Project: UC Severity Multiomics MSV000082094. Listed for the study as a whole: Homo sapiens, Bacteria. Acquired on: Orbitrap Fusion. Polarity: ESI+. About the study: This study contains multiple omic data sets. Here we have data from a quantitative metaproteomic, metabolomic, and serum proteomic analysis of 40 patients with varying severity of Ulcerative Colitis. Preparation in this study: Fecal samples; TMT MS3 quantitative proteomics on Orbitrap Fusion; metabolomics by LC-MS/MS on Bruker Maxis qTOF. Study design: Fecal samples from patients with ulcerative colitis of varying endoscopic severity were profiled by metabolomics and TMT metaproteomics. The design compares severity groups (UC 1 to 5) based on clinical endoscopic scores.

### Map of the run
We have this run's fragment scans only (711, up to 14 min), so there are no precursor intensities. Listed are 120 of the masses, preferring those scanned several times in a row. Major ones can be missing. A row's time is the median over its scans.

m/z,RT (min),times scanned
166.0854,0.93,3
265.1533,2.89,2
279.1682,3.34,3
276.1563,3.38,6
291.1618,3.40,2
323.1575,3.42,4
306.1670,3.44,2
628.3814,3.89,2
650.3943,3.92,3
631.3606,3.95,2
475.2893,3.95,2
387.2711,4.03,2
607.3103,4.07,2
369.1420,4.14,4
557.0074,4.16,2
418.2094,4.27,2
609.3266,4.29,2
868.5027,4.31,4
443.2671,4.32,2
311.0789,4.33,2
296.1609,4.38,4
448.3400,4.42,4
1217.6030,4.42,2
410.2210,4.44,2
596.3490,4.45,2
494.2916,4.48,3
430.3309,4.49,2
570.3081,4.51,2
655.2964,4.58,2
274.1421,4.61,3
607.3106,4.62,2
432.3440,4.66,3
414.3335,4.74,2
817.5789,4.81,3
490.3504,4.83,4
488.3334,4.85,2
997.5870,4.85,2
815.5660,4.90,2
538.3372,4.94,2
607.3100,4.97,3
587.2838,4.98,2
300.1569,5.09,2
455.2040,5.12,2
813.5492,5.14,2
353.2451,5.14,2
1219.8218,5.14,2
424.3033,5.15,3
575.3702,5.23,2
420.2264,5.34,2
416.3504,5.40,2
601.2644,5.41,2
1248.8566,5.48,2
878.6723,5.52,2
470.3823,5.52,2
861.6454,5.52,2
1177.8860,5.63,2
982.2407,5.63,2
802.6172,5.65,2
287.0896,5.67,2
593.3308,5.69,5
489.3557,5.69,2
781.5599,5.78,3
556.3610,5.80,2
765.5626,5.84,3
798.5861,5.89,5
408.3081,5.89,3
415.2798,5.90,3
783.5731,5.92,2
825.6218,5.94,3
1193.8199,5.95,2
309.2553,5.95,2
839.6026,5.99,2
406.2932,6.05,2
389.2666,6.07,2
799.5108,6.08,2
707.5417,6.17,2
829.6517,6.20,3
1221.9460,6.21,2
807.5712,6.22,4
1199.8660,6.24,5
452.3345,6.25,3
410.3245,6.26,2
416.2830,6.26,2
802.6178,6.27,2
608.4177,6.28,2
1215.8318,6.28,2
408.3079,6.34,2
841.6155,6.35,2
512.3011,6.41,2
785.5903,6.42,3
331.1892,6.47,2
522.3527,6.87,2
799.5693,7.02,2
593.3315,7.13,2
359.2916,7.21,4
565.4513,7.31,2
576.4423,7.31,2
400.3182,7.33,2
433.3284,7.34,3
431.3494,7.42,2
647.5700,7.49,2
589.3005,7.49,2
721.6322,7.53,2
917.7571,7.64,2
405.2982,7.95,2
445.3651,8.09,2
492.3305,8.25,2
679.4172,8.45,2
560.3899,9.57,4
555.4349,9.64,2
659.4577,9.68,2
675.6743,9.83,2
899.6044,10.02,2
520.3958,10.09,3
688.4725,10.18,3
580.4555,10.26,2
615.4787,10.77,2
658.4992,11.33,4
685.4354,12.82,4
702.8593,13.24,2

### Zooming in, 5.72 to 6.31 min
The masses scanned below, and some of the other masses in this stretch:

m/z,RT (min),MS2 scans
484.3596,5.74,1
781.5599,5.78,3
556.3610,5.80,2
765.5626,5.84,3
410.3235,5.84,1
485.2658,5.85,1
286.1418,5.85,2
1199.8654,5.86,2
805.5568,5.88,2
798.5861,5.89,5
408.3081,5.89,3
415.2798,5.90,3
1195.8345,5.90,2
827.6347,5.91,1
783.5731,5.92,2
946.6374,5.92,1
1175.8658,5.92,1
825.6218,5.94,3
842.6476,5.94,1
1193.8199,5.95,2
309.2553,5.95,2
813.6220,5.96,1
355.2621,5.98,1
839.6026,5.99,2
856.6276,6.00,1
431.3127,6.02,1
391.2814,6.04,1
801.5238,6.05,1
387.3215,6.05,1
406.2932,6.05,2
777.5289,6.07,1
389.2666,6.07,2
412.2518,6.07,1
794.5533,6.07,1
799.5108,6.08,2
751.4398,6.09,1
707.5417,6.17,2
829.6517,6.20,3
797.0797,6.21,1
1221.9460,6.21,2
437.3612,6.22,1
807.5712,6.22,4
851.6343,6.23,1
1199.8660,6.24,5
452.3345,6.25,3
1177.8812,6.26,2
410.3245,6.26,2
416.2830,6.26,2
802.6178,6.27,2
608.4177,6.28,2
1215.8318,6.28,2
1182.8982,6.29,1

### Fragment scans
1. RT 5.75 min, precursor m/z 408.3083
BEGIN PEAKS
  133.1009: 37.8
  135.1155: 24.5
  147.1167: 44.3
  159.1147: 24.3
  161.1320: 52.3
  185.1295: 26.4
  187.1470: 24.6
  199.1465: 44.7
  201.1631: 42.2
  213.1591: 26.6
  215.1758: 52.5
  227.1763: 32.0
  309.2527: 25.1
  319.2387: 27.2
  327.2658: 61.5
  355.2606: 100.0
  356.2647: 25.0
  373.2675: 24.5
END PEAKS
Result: [M+NH4]+ of C24H38O4; best candidate, uncertain: 12-Ketolithocholic acid, CC(CCC(=O)O)C1CCC2C3CCC4CC(O)CCC4(C)C3CC(=O)C12C. Likely class: Steroids and steroid derivatives.
Assigned peaks:
133.1009 C10H13+
135.1155 C10H15+
147.1167 C11H15+
161.1320 C12H17+
187.1470 C14H19+
199.1465 C15H19+
201.1631 C15H21+
319.2387 C24H31+
327.2658 C23H35O+
355.2606 C24H35O2+
Possible structures for C24H38O4 [M+NH4]+ (probability):
52% 12-Ketolithocholic acid, CC(CCC(=O)O)C1CCC2C3CCC4CC(O)CCC4(C)C3CC(=O)C12C
7% 7beta-Hydroxy-12-oxo-5beta-cholan-24-oic Acid, CC(CCC(=O)O)C1CCC2C3C(O)CC4CCCCC4(C)C3CC(=O)C12C
6% 3a,7k-chenodeoxy-cholic-acid, CC(CCC(=O)O)C1CCC2C3C(=O)CC4CC(O)CCC4(C)C3CCC12C
35% other

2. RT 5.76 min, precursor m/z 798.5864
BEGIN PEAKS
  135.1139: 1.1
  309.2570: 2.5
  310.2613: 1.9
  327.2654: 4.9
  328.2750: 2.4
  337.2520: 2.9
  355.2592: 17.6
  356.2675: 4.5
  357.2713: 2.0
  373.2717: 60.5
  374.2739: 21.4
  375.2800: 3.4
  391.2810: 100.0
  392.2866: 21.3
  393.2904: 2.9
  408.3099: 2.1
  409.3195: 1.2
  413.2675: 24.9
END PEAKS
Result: Appears at about the same time as scan 1, and together they fit one molecule, C24H38O4, as [M+NH4]+ there and [2M+NH4]+ here. That would make the ion C48H80NO8+.
Assigned peaks:
327.2654 C23H35O+
355.2592 C24H35O2+
373.2717 C24H37O3+
391.2810 C24H39O4+
413.2675 C26H37O4+

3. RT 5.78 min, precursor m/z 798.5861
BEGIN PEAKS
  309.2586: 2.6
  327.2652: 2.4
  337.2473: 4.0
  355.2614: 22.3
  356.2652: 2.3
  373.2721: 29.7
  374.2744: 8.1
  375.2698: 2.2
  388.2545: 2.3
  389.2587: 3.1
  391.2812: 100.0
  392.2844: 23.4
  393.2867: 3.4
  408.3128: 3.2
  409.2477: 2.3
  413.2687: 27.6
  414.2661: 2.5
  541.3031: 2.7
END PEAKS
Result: Elutes with scan 1, and together they fit one molecule, C24H38O4, as [M+NH4]+ there and [2M+NH4]+ here. The ion is then C48H80NO8+.
Assigned peaks:
355.2614 C24H35O2+
373.2721 C24H37O3+
391.2812 C24H39O4+

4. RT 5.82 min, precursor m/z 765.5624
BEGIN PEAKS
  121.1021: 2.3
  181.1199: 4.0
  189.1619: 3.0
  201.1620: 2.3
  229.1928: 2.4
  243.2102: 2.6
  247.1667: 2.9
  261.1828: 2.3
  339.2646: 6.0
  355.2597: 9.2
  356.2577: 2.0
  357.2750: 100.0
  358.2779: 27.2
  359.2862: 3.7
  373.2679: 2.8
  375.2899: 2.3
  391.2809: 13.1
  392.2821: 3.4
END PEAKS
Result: Ion formula probably C48H77O7+.
Assigned peaks:
339.2646 C24H35O+
355.2597 C24H35O2+
357.2750 C24H37O2+
391.2809 C24H39O4+

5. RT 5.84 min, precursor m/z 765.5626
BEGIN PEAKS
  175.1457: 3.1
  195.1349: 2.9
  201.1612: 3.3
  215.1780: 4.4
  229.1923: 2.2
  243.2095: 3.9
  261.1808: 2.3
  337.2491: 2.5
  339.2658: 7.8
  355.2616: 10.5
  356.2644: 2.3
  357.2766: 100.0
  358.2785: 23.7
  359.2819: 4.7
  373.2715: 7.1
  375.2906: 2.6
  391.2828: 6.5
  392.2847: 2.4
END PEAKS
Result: Ion formula probably C48H77O7+. A better scan would help confirm this.
Assigned peaks:
215.1780 C16H23+
339.2658 C24H35O+
355.2616 C24H35O2+
357.2766 C24H37O2+
373.2715 C24H37O3+
391.2828 C24H39O4+

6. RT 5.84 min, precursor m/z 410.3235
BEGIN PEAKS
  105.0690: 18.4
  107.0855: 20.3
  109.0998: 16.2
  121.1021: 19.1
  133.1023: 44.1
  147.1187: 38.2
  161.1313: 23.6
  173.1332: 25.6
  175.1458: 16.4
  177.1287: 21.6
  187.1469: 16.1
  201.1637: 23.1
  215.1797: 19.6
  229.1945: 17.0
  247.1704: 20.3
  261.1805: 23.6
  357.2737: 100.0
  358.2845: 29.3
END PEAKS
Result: The ion is C24H44NO4+.

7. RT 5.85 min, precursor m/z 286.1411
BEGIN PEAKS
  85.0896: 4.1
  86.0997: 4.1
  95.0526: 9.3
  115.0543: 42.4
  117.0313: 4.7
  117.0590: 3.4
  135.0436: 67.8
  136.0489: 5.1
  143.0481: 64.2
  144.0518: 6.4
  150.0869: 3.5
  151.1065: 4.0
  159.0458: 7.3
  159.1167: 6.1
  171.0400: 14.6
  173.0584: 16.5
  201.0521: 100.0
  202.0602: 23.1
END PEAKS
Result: Ion formula probably C17H20NO3+. A better scan would help confirm this.
Assigned peaks:
115.0543 C9H7+
135.0436 C8H7O2+
143.0481 C10H7O+
159.1167 C12H15+
173.0584 C11H9O2+
202.0602 C12H10O3+•

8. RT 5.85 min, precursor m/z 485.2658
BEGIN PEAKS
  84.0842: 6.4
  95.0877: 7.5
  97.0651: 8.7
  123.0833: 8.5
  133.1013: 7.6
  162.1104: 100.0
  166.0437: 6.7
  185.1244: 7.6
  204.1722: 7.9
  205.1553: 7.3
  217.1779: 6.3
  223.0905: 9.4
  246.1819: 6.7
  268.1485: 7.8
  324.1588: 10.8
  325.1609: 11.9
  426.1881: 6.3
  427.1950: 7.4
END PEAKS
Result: Small ions: 133.1013 C10H13+, 97.0651 C6H9O+. No formula scored well. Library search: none.

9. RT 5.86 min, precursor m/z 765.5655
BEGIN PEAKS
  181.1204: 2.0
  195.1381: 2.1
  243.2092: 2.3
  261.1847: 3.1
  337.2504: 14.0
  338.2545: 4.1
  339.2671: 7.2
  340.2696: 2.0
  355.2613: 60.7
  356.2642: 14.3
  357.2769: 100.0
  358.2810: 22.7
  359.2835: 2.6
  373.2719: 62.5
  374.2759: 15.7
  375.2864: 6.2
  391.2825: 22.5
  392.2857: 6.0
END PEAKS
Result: Ion formula probably C48H77O7+.
Assigned peaks:
337.2504 C24H33O+
339.2671 C24H35O+
355.2613 C24H35O2+
357.2769 C24H37O2+
373.2719 C24H37O3+
375.2864 C24H39O3+
391.2825 C24H39O4+

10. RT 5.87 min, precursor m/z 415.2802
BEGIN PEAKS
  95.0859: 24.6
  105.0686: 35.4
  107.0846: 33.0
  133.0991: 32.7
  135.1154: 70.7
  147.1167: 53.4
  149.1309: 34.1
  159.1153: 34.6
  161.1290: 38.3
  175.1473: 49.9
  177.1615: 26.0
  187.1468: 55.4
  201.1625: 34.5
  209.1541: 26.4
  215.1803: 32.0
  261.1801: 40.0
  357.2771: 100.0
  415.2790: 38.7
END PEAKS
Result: Formula C24H40O4, ion [M+Na]+. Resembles Deoxycholic acid (CC(CCC(=O)O)C1CCC2C3CCC4CC(O)CCC4(C)C3CC(O)C12C) but not peak for peak; possibly an isomer. The isomer CC(CCC(=O)O)C1CCC2C3CCC4C(O)C(O)CCC4(C)C3CCC12C fits about as well.
Assigned peaks:
95.0859 C7H11+
105.0686 C8H9+
107.0846 C8H11+
135.1154 C10H15+
147.1167 C11H15+
149.1309 C11H17+
159.1153 C12H15+
175.1473 C13H19+
187.1468 C14H19+
201.1625 C15H21+
261.1801 C15H26NaO2+
357.2771 C24H37O2+
415.2790 C24H40NaO4+ (precursor)

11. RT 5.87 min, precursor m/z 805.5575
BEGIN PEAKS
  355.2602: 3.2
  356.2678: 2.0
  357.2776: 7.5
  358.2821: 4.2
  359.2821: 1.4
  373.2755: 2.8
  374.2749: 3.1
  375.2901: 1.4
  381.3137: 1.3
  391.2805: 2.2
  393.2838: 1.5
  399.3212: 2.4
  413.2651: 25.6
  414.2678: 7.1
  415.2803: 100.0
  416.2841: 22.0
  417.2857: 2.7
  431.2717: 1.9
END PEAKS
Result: Ion formula probably C48H78NaO8+. Likely class: Steroids and steroid derivatives.
Assigned peaks:
357.2776 C24H37O2+
Possible structures for C48H78O8 [M+Na]+ (probability):
13% CC(CCC(=O)OC1CCC2(C)C(C1)CC(O)C1C2CC(O)C2(C)C(C(C)CCC(=O)O)CCC12)C1CCC2C3CCC4CC(O)CCC4(C)C3CC(O)C12C
11% CC(CCC(=O)OC1CCC2(C)C(C1)CC(O)C1C2CC(O)C2(C)C(C(C)CCC(=O)O)CCC12)C1CCC2C3C(O)CC4CC(O)CCC4(C)C3CCC12C
76% other

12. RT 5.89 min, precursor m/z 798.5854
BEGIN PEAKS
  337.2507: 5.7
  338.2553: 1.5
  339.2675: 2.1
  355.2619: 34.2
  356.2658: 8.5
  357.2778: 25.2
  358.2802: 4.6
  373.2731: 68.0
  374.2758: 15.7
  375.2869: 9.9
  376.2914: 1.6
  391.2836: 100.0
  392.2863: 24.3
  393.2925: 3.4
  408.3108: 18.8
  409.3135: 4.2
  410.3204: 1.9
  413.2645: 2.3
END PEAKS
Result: Comes out with scan 1, and together they fit one molecule, C24H38O4, as [M+NH4]+ there and [2M+NH4]+ here. The ion is then C48H80NO8+.
Assigned peaks:
337.2507 C24H33O+
355.2619 C24H35O2+
357.2778 C24H37O2+
373.2731 C24H37O3+
375.2869 C24H39O3+
391.2836 C24H39O4+
408.3108 C24H42NO4+

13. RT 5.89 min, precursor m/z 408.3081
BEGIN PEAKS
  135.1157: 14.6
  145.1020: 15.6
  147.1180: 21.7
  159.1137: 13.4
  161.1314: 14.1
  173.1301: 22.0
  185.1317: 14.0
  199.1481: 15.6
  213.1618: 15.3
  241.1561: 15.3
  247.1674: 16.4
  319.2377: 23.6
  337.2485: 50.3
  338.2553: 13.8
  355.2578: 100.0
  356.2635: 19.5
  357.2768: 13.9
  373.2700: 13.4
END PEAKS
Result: The ion is C24H42NO4+. A better scan would help confirm this. Some main peaks are unassigned, so the spectrum may be mixed.

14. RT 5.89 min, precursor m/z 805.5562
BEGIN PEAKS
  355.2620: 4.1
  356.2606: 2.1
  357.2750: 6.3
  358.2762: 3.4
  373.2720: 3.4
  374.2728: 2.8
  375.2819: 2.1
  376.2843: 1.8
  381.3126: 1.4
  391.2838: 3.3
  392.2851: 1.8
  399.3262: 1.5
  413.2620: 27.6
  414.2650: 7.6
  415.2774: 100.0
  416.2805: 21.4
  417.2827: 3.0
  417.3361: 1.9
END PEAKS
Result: Ion formula probably C48H78NaO8+.
Assigned peaks:
355.2620 C24H35O2+
413.2620 C24H38NaO4+
415.2774 C24H40NaO4+
Possible structures for C48H78O8 [M+Na]+ (probability):
13% CC(CCC(=O)OC1CCC2(C)C(C1)CC(O)C1C2CC(O)C2(C)C(C(C)CCC(=O)O)CCC12)C1CCC2C3CCC4CC(O)CCC4(C)C3CC(O)C12C
11% CC(CCC(=O)OC1CCC2(C)C(C1)CC(O)C1C2CC(O)C2(C)C(C(C)CCC(=O)O)CCC12)C1CCC2C3C(O)CC4CC(O)CCC4(C)C3CCC12C
76% other

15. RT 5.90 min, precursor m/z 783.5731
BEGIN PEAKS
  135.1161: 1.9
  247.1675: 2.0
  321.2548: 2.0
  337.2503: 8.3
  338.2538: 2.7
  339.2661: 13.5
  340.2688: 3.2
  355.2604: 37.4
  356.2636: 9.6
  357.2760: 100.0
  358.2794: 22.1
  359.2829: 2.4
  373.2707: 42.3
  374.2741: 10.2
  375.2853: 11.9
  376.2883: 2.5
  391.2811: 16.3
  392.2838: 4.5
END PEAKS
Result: Tentatively CC(CCC(=O)O)C1CCC2C3C(O)CC4CC(OC(=O)CCC(C)C5CCC6C7C(O)CC8CC(O)CCC8(C)C7CC(O)C56C)CCC4(C)C3CCC12C or a related isomer (C48H78O8, [M+H]+).
Assigned peaks:
337.2503 C24H33O+
339.2661 C24H35O+
355.2604 C24H35O2+
357.2760 C24H37O2+
373.2707 C24H37O3+
375.2853 C24H39O3+
391.2811 C24H39O4+
Possible structures for C48H78O8 [M+H]+ (probability):
38% CC(CCC(=O)O)C1CCC2C3C(O)CC4CC(OC(=O)CCC(C)C5CCC6C7C(O)CC8CC(O)CCC8(C)C7CC(O)C56C)CCC4(C)C3CCC12C
10% CC(CCC(=O)OC1CCC2(C)C(C1)CC(O)C1C2CC(O)C2(C)C(C(C)CCC(=O)O)CCC12)C1CCC2C3CCC4CC(O)CCC4(C)C3CC(O)C12C
7% CC(CCC(=O)OC1CCC2(C)C(C1)CC(O)C1C2CC(O)C2(C)C(C(C)CCC(=O)O)CCC12)C1CCC2C3C(O)CC4CC(O)CCC4(C)C3CCC12C
45% other

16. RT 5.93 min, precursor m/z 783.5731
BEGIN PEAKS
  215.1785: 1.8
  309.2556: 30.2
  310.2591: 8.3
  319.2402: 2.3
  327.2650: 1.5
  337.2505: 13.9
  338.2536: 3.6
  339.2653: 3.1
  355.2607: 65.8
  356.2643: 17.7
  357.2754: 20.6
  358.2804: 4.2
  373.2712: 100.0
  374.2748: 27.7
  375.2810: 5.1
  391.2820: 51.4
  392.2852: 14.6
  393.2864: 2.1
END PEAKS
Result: Tentatively CC(CCC(=O)O)C1CCC2C3C(O)CC4CC(OC(=O)CCC(C)C5CCC6C7C(O)CC8CC(O)CCC8(C)C7CC(O)C56C)CCC4(C)C3CCC12C or a related isomer (C48H78O8, [M+H]+). A better scan would help confirm this.
Assigned peaks:
309.2556 C23H33+
337.2505 C24H33O+
355.2607 C24H35O2+
357.2754 C24H37O2+
373.2712 C24H37O3+
391.2820 C24H39O4+
Possible structures for C48H78O8 [M+H]+ (probability):
27% CC(CCC(=O)O)C1CCC2C3C(O)CC4CC(OC(=O)CCC(C)C5CCC6C7C(O)CC8CC(O)CCC8(C)C7CC(O)C56C)CCC4(C)C3CCC12C
7% CC(CCC(=O)OC1CCC2(C)C(C1)CC(O)C1C2CC(O)C2(C)C(C(C)CCC(=O)O)CCC12)C1CCC2C3CCC4CC(O)CCC4(C)C3CC(O)C12C
5% CC(CCC(=O)OC1CCC2(C)C(C1)CC(O)C1C2CC(O)C2(C)C(C(C)CCC(=O)O)CCC12)C1CCC2C3C(O)CC4CC(O)CCC4(C)C3CCC12C
61% other

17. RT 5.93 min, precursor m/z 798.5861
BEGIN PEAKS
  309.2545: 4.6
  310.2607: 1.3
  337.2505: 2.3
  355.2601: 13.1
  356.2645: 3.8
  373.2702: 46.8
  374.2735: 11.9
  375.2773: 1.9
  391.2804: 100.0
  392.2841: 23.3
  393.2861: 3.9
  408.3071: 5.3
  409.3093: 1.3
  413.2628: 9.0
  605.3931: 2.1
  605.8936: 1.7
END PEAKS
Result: Elutes with scan 1, and the two masses fit one molecule, C24H38O4, as [M+NH4]+ there and [2M+NH4]+ here. So this ion is probably C48H80NO8+.
Assigned peaks:
309.2545 C23H33+
355.2601 C24H35O2+
373.2702 C24H37O3+
391.2804 C24H39O4+
408.3071 C24H42NO4+

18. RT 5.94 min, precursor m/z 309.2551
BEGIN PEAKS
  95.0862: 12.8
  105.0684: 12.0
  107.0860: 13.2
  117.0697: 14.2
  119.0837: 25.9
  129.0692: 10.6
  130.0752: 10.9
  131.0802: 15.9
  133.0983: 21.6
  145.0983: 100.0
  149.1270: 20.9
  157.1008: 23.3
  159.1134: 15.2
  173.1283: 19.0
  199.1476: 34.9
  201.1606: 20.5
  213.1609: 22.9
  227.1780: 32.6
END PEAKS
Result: The ion is C23H33+. May be an in-source fragment. Some main peaks are unassigned, so the spectrum may be mixed.

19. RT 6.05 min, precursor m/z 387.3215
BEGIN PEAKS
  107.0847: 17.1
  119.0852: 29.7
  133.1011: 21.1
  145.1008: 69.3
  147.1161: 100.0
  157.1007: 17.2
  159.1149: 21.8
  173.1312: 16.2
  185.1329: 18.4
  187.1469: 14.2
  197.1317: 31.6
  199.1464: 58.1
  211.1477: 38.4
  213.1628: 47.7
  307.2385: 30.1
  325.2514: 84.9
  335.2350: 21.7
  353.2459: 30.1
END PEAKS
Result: Small ions: 173.1312 C13H17+, 157.1007 C12H13+, 147.1161 C11H15+, 145.1008 C11H13+, 133.1011 C10H13+, 119.0852 C9H11+, 107.0847 C8H11+. Candidate ion formulas, none certain: C26H43O2+ 0.24. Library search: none.

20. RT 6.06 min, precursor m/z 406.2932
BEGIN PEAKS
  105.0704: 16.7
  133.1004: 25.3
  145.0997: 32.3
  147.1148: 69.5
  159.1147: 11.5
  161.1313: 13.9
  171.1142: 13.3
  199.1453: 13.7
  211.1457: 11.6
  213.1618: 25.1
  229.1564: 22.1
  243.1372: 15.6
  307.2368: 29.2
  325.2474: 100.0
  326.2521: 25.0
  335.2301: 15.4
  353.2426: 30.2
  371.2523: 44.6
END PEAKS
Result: The ion is C24H40NO4+. A better scan would help confirm this. Some main peaks are unassigned, so the spectrum may be mixed.

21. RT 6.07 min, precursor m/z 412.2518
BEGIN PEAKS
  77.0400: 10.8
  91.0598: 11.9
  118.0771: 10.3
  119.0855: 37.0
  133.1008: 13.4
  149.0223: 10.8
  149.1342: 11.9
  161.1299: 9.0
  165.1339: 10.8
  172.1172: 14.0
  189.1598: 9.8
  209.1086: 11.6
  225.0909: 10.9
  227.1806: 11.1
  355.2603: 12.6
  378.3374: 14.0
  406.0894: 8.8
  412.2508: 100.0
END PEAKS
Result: Small ions: 133.1008 C10H13+, 119.0855 C9H11+. No formula scored well. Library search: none.

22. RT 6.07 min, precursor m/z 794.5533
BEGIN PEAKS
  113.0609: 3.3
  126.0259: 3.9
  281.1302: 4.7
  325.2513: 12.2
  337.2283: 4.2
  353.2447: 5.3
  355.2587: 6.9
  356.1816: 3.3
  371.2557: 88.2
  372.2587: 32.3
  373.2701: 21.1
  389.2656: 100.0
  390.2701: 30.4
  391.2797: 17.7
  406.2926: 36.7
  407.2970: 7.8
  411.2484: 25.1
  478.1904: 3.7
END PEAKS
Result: Ion formula probably C48H76NO8+. This ion alone may not settle the call.
Assigned peaks:
281.1302 C22H17+
325.2513 C23H33O+
353.2447 C24H33O2+
371.2557 C24H35O3+
373.2701 C24H37O3+
389.2656 C24H37O4+
406.2926 C24H40NO4+
411.2484 C26H35O4+

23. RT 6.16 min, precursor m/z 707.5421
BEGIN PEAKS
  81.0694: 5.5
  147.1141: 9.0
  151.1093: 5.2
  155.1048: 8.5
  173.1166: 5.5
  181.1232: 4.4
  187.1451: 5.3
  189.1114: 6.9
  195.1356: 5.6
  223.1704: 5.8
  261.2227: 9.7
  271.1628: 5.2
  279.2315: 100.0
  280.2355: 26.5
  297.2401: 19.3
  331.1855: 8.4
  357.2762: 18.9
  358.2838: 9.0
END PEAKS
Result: Small ions: 173.1166 C9H17O3+, 81.0694 C6H9+. No formula scored well. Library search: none.

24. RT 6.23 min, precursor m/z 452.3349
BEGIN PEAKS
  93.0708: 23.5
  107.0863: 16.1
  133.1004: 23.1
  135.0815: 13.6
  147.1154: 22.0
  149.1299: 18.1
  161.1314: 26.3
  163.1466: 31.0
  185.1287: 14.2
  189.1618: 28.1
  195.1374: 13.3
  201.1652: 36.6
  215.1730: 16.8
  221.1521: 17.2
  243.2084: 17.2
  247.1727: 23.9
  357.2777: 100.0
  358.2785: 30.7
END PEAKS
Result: C26H46NO5+; most likely C26H42O5 as [M+NH4]+. No structure assigned. Likely class: Steroids and steroid derivatives.
Assigned peaks:
133.1004 C10H13+
147.1154 C11H15+
161.1314 C12H17+
163.1466 C12H19+
189.1618 C14H21+
195.1374 C12H19O2+
221.1521 C14H21O2+
243.2084 C18H27+
357.2777 C24H37O2+
Possible structures for C26H42O5 [M+NH4]+ (probability):
20% CC(=O)OC1CCC2(C)C(CCC3C2CC(O)C2(C)C(C(C)CCC(=O)O)CCC32)C1
13% CC(=O)OC1CCC2(C)C(C1)CC(O)C1C2CCC2(C)C(C(C)CCC(=O)O)CCC12
10% CC(=O)OC1CC2C(CCC3CC(O)CCC32C)C2CCC(C(C)CCC(=O)O)C12C
7% CC(=O)OC1CC2CC(O)CCC2(C)C2CCC3(C)C(C(C)CCC(=O)O)CCC3C12
5% CC(=O)OC1CCC2(C)C3CCC4(C)C(C(C)CCC(=O)O)CCC4C3CCC2(O)C1
45% other

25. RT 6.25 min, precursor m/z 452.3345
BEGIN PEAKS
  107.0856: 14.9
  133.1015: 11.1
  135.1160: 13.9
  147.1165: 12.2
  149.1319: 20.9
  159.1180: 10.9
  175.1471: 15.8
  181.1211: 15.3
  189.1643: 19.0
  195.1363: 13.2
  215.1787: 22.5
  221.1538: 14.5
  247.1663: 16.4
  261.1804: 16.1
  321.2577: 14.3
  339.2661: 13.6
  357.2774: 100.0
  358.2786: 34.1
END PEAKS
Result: Tentatively CC(=O)OC1CCC2(C)C(CCC3C2CC(O)C2(C)C(C(C)CCC(=O)O)CCC32)C1 or a related isomer (C26H42O5, [M+NH4]+). Likely class: Steroids and steroid derivatives.
Assigned peaks:
107.0856 C8H11+
135.1160 C10H15+
147.1165 C11H15+
149.1319 C11H17+
175.1471 C13H19+
181.1211 C11H17O2+
195.1363 C12H19O2+
215.1787 C16H23+
321.2577 C24H33+
339.2661 C24H35O+
357.2774 C24H37O2+
Possible structures for C26H42O5 [M+NH4]+ (probability):
30% CC(=O)OC1CCC2(C)C(CCC3C2CC(O)C2(C)C(C(C)CCC(=O)O)CCC32)C1
13% CC(=O)OC1CC2C(CCC3CC(O)CCC32C)C2CCC(C(C)CCC(=O)O)C12C
10% CC(=O)OC1CCC2(C)C(C1)CC(O)C1C2CCC2(C)C(C(C)CCC(=O)O)CCC12
5% CC(=O)OC1CC2CC(O)CCC2(C)C2CCC3(C)C(C(C)CCC(=O)O)CCC3C12
5% CC(=O)OC1CCC2(C)C3CCC4(C)C(C(C)CCC(=O)O)CCC4C3CCC2(O)C1
37% other

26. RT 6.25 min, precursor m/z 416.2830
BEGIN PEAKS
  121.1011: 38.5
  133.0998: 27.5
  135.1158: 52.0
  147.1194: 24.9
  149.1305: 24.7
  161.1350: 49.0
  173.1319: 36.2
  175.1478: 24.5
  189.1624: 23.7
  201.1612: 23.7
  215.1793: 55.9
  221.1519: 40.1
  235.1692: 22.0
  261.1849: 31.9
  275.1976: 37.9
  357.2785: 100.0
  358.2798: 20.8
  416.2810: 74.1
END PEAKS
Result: Small ions: 173.1319 C13H17+, 135.1158 C10H15+, 133.0998 C10H13+, 121.1011 C9H13+. No formula scored well. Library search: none.

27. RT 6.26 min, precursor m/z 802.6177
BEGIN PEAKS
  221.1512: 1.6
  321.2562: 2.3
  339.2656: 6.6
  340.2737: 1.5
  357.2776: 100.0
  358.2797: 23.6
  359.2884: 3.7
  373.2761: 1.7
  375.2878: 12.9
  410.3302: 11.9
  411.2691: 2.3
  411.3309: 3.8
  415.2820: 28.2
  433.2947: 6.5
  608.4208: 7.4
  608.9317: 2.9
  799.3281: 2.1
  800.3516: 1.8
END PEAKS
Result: Ion formula probably C48H84NO8+. This ion alone may not settle the call.
Assigned peaks:
339.2656 C24H35O+
357.2776 C24H37O2+
375.2878 C24H39O3+
415.2820 C26H39O4+

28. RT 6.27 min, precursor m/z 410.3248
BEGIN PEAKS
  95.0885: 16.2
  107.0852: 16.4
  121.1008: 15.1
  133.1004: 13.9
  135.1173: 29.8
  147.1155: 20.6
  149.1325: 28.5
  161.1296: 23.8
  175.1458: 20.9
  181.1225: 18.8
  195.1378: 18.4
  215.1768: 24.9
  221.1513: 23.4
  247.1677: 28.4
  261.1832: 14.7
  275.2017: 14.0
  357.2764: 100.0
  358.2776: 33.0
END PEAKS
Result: Likely Deoxycholic acid, CC(CCC(=O)O)C1CCC2C3CCC4CC(O)CCC4(C)C3CC(O)C12C or a close isomer (C24H40O4, [M+NH4]+).
Assigned peaks:
107.0852 C8H11+
121.1008 C9H13+
133.1004 C10H13+
147.1155 C11H15+
149.1325 C11H17+
195.1378 C12H19O2+
221.1513 C14H21O2+
357.2764 C24H37O2+
Possible structures for C24H40O4 [M+NH4]+ (probability):
40% Deoxycholic acid, CC(CCC(=O)O)C1CCC2C3CCC4CC(O)CCC4(C)C3CC(O)C12C
8% Hyodeoxycholic acid, CC(CCC(=O)O)C1CCC2C3CC(O)C4CC(O)CCC4(C)C3CCC12C
8% ChenoDeoxyCholic acid, CC(CCC(=O)O)C1CCC2C3C(O)CC4CC(O)CCC4(C)C3CCC12C
4% CC(CCC(=O)O)C1CCC2C3CCC4CC(O)CCC4(C)C3C(O)CC12C
4% 11beta,12beta-Dihydroxy-5beta-cholan-24-oic Acid, CC(CCC(=O)O)C1CCC2C3CCC4CCCCC4(C)C3C(O)C(O)C12C
36% other

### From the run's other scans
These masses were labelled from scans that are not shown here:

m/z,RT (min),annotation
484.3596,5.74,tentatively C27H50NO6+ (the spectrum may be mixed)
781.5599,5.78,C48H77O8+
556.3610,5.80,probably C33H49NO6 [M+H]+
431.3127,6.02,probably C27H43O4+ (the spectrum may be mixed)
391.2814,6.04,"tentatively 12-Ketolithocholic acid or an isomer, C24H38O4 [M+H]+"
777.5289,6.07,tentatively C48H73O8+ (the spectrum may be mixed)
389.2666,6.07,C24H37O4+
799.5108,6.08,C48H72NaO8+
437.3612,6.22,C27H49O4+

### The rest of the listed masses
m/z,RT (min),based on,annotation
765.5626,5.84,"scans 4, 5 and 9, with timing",probably [M+H-H2O]+ of the molecule that gives 783.5731 (C48H78O8)
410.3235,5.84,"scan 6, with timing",probably [M+NH4]+ of the molecule that gives 415.2798 (tentatively Deoxycholic acid or an isomer)
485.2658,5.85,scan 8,unlabelled
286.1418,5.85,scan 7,tentatively C17H20NO3+
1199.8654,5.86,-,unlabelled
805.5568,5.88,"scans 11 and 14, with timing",probably [M+Na]+ of the molecule that gives 783.5731 (C48H78O8)
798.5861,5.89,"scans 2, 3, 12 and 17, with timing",probably [2M+NH4]+ of the molecule that gives 408.3081 (tentatively 12-Ketolithocholic acid)
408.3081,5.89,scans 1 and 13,"tentatively 12-Ketolithocholic acid, C24H38O4 [M+NH4]+"
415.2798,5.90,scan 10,"tentatively Deoxycholic acid or an isomer, C24H40O4 [M+Na]+"
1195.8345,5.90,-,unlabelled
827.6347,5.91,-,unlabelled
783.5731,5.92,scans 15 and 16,"tentatively CC(CCC(=O)O)C1CCC2C3C(O)CC4CC(OC(=O)CCC(C)C5CCC6C7C(O)CC8CC(O)CCC8(C)C7CC(O)C56C)CCC4(C)C3CCC12C or an isomer, C48H78O8 [M+H]+"
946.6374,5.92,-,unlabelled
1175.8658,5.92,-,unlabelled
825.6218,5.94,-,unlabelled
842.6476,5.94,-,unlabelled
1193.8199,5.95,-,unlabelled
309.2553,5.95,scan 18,probably C23H33+ (the spectrum may be mixed)
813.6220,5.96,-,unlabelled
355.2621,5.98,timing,probably [M+H-2H2O]+ of the molecule that gives 391.2814 (tentatively 12-Ketolithocholic acid or an isomer)
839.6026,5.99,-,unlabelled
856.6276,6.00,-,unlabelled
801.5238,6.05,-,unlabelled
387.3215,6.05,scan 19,unlabelled
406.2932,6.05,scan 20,probably C24H40NO4+ (the spectrum may be mixed)
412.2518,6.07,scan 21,unlabelled
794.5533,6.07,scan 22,tentatively C48H76NO8+
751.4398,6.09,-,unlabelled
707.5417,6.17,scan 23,unlabelled
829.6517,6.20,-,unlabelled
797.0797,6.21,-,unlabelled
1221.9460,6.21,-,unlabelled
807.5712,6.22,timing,probably [2M+Na]+ of the molecule that gives 410.3245 (likely Deoxycholic acid or an isomer)
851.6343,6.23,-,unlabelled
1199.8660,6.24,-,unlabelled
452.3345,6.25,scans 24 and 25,"tentatively CC(=O)OC1CCC2(C)C(CCC3C2CC(O)C2(C)C(C(C)CCC(=O)O)CCC32)C1 or an isomer, C26H42O5 [M+NH4]+"
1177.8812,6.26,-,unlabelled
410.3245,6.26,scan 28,"likely Deoxycholic acid or an isomer, C24H40O4 [M+NH4]+"
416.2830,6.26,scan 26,unlabelled
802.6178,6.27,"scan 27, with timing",probably [2M+NH4]+ of the molecule that gives 410.3245 (likely Deoxycholic acid or an isomer)
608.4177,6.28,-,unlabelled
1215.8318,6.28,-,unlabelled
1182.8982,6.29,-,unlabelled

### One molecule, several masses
- At 5.89 min, 2 masses probably come from one molecule, tentatively 12-Ketolithocholic acid (C24H38O4): 408.3081 [M+NH4]+ and 798.5861 [2M+NH4]+.
- At 5.90 min, 2 masses probably come from one molecule, tentatively Deoxycholic acid or an isomer (C24H40O4): 415.2798 [M+Na]+ and 410.3235 [M+NH4]+.
- At 5.92 min, 3 masses probably come from one molecule, tentatively CC(CCC(=O)O)C1CCC2C3C(O)CC4CC(OC(=O)CCC(C)C5CCC6C7C(O)CC8CC(O)CCC8(C)C7CC(O)C56C)CCC4(C)C3CCC12C or an isomer (C48H78O8): 783.5731 [M+H]+, 805.5568 [M+Na]+ and 765.5626 [M+H-H2O]+.
- At 6.04 min, 2 masses probably come from one molecule, tentatively 12-Ketolithocholic acid or an isomer (C24H38O4): 391.2814 [M+H]+ and 355.2621 [M+H-2H2O]+.
- At 6.26 min, 3 masses probably come from one molecule, likely Deoxycholic acid or an isomer (C24H40O4): 410.3245 [M+NH4]+, 807.5712 [2M+Na]+ and 802.6178 [2M+NH4]+.